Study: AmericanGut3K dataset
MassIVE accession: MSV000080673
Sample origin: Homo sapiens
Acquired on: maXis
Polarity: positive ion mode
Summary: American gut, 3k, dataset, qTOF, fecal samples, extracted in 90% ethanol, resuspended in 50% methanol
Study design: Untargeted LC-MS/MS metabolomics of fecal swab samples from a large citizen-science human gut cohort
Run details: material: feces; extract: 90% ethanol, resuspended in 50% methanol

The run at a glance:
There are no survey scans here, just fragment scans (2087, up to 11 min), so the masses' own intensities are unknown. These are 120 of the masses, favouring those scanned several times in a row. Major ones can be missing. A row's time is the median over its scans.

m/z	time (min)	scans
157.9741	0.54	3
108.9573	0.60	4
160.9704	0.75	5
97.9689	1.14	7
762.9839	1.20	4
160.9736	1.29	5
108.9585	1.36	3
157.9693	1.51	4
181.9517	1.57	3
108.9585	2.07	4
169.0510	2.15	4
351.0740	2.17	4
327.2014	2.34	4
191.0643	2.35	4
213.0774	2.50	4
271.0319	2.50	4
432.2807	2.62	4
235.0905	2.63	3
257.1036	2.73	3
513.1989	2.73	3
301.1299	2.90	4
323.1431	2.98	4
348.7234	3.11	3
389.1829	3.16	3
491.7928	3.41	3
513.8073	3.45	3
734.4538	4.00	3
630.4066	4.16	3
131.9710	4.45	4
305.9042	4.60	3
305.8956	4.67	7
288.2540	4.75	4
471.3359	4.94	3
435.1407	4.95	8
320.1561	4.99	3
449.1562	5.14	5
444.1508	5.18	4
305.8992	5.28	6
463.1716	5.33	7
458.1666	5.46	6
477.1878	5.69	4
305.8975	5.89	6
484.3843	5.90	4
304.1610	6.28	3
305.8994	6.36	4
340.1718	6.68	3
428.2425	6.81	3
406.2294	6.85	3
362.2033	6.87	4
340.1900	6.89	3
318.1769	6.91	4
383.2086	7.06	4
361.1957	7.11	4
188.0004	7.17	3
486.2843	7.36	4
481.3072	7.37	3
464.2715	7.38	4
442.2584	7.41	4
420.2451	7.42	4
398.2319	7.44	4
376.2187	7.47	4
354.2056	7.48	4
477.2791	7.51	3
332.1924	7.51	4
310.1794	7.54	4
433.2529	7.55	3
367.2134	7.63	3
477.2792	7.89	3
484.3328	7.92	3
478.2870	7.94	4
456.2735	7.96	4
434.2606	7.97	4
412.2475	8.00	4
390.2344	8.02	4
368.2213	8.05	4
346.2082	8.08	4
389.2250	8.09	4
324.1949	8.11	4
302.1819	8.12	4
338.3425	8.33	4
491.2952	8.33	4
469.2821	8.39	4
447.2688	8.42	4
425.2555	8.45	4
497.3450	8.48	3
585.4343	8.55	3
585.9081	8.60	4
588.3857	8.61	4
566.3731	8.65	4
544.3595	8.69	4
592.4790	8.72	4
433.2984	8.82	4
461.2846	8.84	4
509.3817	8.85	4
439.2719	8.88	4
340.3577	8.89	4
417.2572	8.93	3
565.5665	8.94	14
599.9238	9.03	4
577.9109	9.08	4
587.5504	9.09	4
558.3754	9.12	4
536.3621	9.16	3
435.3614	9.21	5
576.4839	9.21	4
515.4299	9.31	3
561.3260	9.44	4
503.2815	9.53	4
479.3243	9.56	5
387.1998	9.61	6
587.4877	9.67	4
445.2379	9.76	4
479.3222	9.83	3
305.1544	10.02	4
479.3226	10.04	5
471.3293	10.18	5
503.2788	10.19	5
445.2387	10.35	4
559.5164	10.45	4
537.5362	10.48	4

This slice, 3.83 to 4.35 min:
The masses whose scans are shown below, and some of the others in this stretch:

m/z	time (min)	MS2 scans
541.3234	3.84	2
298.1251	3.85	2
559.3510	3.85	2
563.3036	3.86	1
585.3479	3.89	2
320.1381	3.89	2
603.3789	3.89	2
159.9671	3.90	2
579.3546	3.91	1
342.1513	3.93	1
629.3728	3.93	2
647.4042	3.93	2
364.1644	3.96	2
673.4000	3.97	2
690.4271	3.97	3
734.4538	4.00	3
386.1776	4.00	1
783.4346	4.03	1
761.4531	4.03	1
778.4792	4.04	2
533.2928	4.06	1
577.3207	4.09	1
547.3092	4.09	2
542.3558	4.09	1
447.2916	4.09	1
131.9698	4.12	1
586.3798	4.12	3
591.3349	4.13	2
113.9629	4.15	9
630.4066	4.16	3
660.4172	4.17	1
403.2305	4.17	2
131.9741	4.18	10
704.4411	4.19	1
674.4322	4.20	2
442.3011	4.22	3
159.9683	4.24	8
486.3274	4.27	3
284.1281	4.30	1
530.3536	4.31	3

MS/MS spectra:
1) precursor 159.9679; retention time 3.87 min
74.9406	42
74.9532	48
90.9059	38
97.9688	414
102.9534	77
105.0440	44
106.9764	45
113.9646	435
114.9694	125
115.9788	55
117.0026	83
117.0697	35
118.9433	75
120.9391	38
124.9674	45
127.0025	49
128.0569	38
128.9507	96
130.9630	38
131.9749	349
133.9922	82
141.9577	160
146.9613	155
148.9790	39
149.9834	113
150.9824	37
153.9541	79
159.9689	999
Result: Likely inorganic or metal-containing ion. (p = 0.80)

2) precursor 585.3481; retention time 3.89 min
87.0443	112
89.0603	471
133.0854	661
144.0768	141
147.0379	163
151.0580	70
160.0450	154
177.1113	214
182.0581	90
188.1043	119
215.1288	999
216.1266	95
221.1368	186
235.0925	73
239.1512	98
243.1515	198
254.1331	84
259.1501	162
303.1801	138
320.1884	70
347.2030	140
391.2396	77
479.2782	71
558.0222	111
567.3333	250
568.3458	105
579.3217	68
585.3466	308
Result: C27H53O13+; most likely C27H52O13 as [M+H]+. No structure assigned. (p = 0.73).
Peaks: m/z 87.0443 C4H7O2+; m/z 89.0603 C4H9O2+; m/z 133.0854 C6H13O3+; m/z 177.1113 C8H17O4+; m/z 221.1368 C10H21O5+; m/z 303.1801 C15H27O6+; m/z 567.3333 C27H51O12+ (loss of H2O); m/z 585.3466 C27H53O13+ precursor
Structure candidates for C27H52O13 [M+H]+, most likely first: 0.10 O=C(O)CCCCCCCC(=O)OCCOCCOCCOCCOCCOCCOCCOCCOCCO (in silico); 0.06 C#CCOCCOCCOCCOCCOCCOCCOCCOCCOCCOCCOCCOCCO; 0.84 other

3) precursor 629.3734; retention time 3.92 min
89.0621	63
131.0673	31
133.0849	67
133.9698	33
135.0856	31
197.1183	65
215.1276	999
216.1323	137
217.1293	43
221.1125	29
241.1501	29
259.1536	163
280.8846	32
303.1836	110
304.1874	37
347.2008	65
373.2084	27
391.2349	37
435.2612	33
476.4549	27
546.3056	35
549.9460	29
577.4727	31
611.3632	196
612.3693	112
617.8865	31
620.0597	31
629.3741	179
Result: C29H57O14+; most likely C29H56O14 as [M+H]+. No structure assigned. A better scan would help confirm this. (p = 0.73).
Peaks: m/z 133.0849 C6H13O3+; m/z 215.1276 C11H19O4+; m/z 259.1536 C13H23O5+; m/z 611.3632 C29H55O13+ (loss of H2O); m/z 629.3741 C29H57O14+ precursor
Structure candidates for C29H56O14 [M+H]+, most likely first: 0.27 C#CCOCCOCCOCCOCCOCCOCCOCCOCCOCCOCCOCCOCCOCCO; 0.73 other

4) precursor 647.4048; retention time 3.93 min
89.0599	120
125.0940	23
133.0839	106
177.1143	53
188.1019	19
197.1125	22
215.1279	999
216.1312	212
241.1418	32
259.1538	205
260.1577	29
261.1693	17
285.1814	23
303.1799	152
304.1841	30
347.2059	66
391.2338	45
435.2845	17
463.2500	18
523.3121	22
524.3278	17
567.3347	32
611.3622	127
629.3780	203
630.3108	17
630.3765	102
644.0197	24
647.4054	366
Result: Mass differences fit NH3 to 630.3765.

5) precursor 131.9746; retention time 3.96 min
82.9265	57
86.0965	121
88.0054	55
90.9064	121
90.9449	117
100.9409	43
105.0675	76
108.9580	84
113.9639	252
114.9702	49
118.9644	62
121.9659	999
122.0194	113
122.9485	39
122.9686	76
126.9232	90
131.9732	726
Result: Likely iron adduct ion: FeC2H6NO2+. (p = 0.97)

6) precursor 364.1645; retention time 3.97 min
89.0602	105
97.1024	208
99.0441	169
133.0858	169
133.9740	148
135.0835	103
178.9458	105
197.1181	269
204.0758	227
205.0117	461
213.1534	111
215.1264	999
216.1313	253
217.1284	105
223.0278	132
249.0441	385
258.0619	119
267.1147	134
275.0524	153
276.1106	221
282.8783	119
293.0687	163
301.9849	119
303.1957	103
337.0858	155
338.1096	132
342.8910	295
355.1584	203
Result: Unassigned.

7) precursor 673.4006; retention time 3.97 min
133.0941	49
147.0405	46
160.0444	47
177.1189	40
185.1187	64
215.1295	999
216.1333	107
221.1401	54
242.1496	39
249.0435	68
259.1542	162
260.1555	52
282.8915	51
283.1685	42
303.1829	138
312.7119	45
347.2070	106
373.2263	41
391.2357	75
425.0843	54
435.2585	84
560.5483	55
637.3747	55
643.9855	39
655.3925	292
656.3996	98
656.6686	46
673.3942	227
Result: Best ion formula, uncertain: C31H61O15+. A better scan would help confirm this.

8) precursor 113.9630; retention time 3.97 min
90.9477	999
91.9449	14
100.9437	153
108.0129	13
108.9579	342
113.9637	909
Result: Likely inorganic or metal-containing ion. (p = 0.80)

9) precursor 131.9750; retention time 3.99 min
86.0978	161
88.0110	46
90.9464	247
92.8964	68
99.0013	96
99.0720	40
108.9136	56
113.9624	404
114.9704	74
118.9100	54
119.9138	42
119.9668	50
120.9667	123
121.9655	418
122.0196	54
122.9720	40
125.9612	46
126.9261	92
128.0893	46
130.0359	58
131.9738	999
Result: Likely inorganic or metal-containing ion. (p = 0.80)

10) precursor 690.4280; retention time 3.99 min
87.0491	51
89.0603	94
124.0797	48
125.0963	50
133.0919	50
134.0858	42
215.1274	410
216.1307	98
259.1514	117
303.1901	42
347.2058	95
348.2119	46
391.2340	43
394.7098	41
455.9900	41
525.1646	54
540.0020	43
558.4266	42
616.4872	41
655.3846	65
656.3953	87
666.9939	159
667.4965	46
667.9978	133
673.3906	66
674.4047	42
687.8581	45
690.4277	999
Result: Ion formula C31H64NO15+; adduct and structure open. A better scan would help confirm this.

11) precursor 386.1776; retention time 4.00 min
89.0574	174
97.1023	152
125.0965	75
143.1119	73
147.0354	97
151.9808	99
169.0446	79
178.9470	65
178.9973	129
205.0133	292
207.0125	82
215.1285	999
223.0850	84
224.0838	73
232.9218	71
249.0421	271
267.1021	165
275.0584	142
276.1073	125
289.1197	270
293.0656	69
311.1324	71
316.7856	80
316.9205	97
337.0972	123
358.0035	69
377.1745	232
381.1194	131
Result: Not annotated.

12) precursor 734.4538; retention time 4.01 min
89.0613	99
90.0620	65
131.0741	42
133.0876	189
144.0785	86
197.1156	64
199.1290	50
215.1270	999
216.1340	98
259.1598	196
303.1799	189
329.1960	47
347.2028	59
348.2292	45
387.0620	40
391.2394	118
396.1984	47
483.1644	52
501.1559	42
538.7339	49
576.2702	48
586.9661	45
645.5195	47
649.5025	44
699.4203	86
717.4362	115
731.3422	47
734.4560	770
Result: C33H68NO16+; most likely C33H64O16 as [M+NH4]+. No structure assigned. (p = 0.86).
Peaks: m/z 197.1156 C11H17O3+; m/z 215.1270 C11H19O4+; m/z 303.1799 C15H27O6+; m/z 329.1960 C17H29O6+; m/z 391.2394 C30H31+; m/z 734.4560 C33H68NO16+ precursor
Structure candidates for C33H64O16 [M+NH4]+, most likely first: 0.19 O=C(O)CCCCCCCC(=O)OCCOCCOCCOCCOCCOCCOCCOCCOCCOCCOCCOCCO (in silico); 0.81 other

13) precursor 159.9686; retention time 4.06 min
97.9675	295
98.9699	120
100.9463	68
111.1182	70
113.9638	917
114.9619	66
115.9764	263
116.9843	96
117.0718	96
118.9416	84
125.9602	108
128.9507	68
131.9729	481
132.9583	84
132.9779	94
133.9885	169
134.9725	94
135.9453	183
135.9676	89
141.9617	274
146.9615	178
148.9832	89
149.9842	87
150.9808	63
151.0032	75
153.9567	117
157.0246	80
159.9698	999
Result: Likely inorganic or metal-containing ion. (p = 0.80)

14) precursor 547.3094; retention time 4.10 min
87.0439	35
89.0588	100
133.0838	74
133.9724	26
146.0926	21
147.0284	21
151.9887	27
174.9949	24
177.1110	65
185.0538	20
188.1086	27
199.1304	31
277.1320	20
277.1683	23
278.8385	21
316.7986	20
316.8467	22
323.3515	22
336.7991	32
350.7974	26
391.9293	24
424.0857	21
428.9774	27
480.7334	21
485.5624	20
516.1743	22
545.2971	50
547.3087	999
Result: Best ion formula, uncertain: C27H47O11+. A better scan would help confirm this.

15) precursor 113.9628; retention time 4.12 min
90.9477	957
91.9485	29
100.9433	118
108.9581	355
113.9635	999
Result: Likely inorganic or metal-containing ion. (p = 0.80)

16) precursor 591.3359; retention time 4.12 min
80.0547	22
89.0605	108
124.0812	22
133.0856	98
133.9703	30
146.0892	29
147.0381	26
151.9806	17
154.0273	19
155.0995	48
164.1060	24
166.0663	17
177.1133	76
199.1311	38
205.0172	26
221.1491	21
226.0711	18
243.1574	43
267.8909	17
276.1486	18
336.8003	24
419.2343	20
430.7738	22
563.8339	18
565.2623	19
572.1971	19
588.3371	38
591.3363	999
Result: Best ion formula, uncertain: C29H51O12+. A better scan would help confirm this.

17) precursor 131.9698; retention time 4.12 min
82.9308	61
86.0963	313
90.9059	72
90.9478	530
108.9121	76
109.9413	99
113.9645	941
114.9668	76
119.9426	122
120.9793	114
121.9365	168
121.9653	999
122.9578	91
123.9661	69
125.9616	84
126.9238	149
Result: Likely inorganic or metal-containing ion. (p = 0.80)

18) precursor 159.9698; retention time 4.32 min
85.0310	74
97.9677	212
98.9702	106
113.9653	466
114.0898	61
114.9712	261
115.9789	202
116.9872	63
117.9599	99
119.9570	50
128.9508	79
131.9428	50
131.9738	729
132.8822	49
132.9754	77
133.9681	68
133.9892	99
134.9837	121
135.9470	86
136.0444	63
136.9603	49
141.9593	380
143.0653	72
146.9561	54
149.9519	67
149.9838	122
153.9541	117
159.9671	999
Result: Likely inorganic or metal-containing ion. (p = 0.80)

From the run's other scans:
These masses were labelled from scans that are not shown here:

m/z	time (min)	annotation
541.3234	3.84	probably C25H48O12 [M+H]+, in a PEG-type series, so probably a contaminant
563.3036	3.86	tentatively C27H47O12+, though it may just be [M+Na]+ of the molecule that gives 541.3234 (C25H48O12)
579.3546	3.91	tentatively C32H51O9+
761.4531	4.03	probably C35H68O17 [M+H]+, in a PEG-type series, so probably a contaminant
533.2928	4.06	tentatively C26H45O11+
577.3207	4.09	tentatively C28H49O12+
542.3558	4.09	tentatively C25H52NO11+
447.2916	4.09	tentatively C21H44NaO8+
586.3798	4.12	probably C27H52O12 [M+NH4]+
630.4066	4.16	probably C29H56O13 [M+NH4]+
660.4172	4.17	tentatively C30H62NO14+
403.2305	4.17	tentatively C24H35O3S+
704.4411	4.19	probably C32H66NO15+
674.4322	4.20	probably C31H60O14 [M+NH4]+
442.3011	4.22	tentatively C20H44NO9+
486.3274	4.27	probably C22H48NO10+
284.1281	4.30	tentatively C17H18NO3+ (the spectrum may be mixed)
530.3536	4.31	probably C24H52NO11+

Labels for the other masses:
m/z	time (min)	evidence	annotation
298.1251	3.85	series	likely an ethoxylated polymer, one of a series 44.026 Da apart in neutral mass
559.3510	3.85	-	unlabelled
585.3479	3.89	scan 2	probably C27H52O13 [M+H]+, in a PEG-type series, so probably a contaminant
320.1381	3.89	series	likely an ethoxylated polymer, one of a series 44.026 Da apart in neutral mass
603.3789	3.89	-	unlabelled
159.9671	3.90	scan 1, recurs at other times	probably an inorganic or metal-containing ion (perhaps background, or a peak's tail)
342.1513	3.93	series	likely an ethoxylated polymer, one of a series 44.026 Da apart in neutral mass
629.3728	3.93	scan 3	probably C29H56O14 [M+H]+, in a PEG-type series, so probably a contaminant
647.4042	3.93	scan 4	unlabelled
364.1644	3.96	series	likely an ethoxylated polymer, one of a series 44.026 Da apart in neutral mass
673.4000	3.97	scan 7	tentatively C31H61O15+, in a PEG-type series, so probably a contaminant
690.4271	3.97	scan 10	probably C31H64NO15+
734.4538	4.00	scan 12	probably C33H64O16 [M+NH4]+
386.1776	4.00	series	likely an ethoxylated polymer, one of a series 44.026 Da apart in neutral mass
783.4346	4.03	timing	probably [M+Na]+ of the molecule that gives 761.4531 (C35H68O17), in a PEG-type series, so probably a contaminant
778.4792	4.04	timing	probably [M+NH4]+ of the molecule that gives 761.4531 (C35H68O17), in a PEG-type series, so probably a contaminant
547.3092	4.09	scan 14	tentatively C27H47O11+
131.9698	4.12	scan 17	probably an inorganic or metal-containing ion
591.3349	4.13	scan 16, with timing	tentatively C29H51O12+, though it may just be [M+Na]+ of the molecule that gives 586.3798 (C27H52O12)
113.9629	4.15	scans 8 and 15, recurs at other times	probably an inorganic or metal-containing ion (perhaps background, or a peak's tail)
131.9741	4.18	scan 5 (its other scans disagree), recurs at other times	probably an iron adduct ion (perhaps background, or a peak's tail)
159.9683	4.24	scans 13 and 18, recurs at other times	probably an inorganic or metal-containing ion (perhaps background, or a peak's tail)

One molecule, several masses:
- At 4.03 min, 3 masses probably come from one molecule, C35H68O17, in a PEG-type series, so probably a contaminant: 761.4531 [M+H]+, 783.4346 [M+Na]+ and 778.4792 [M+NH4]+.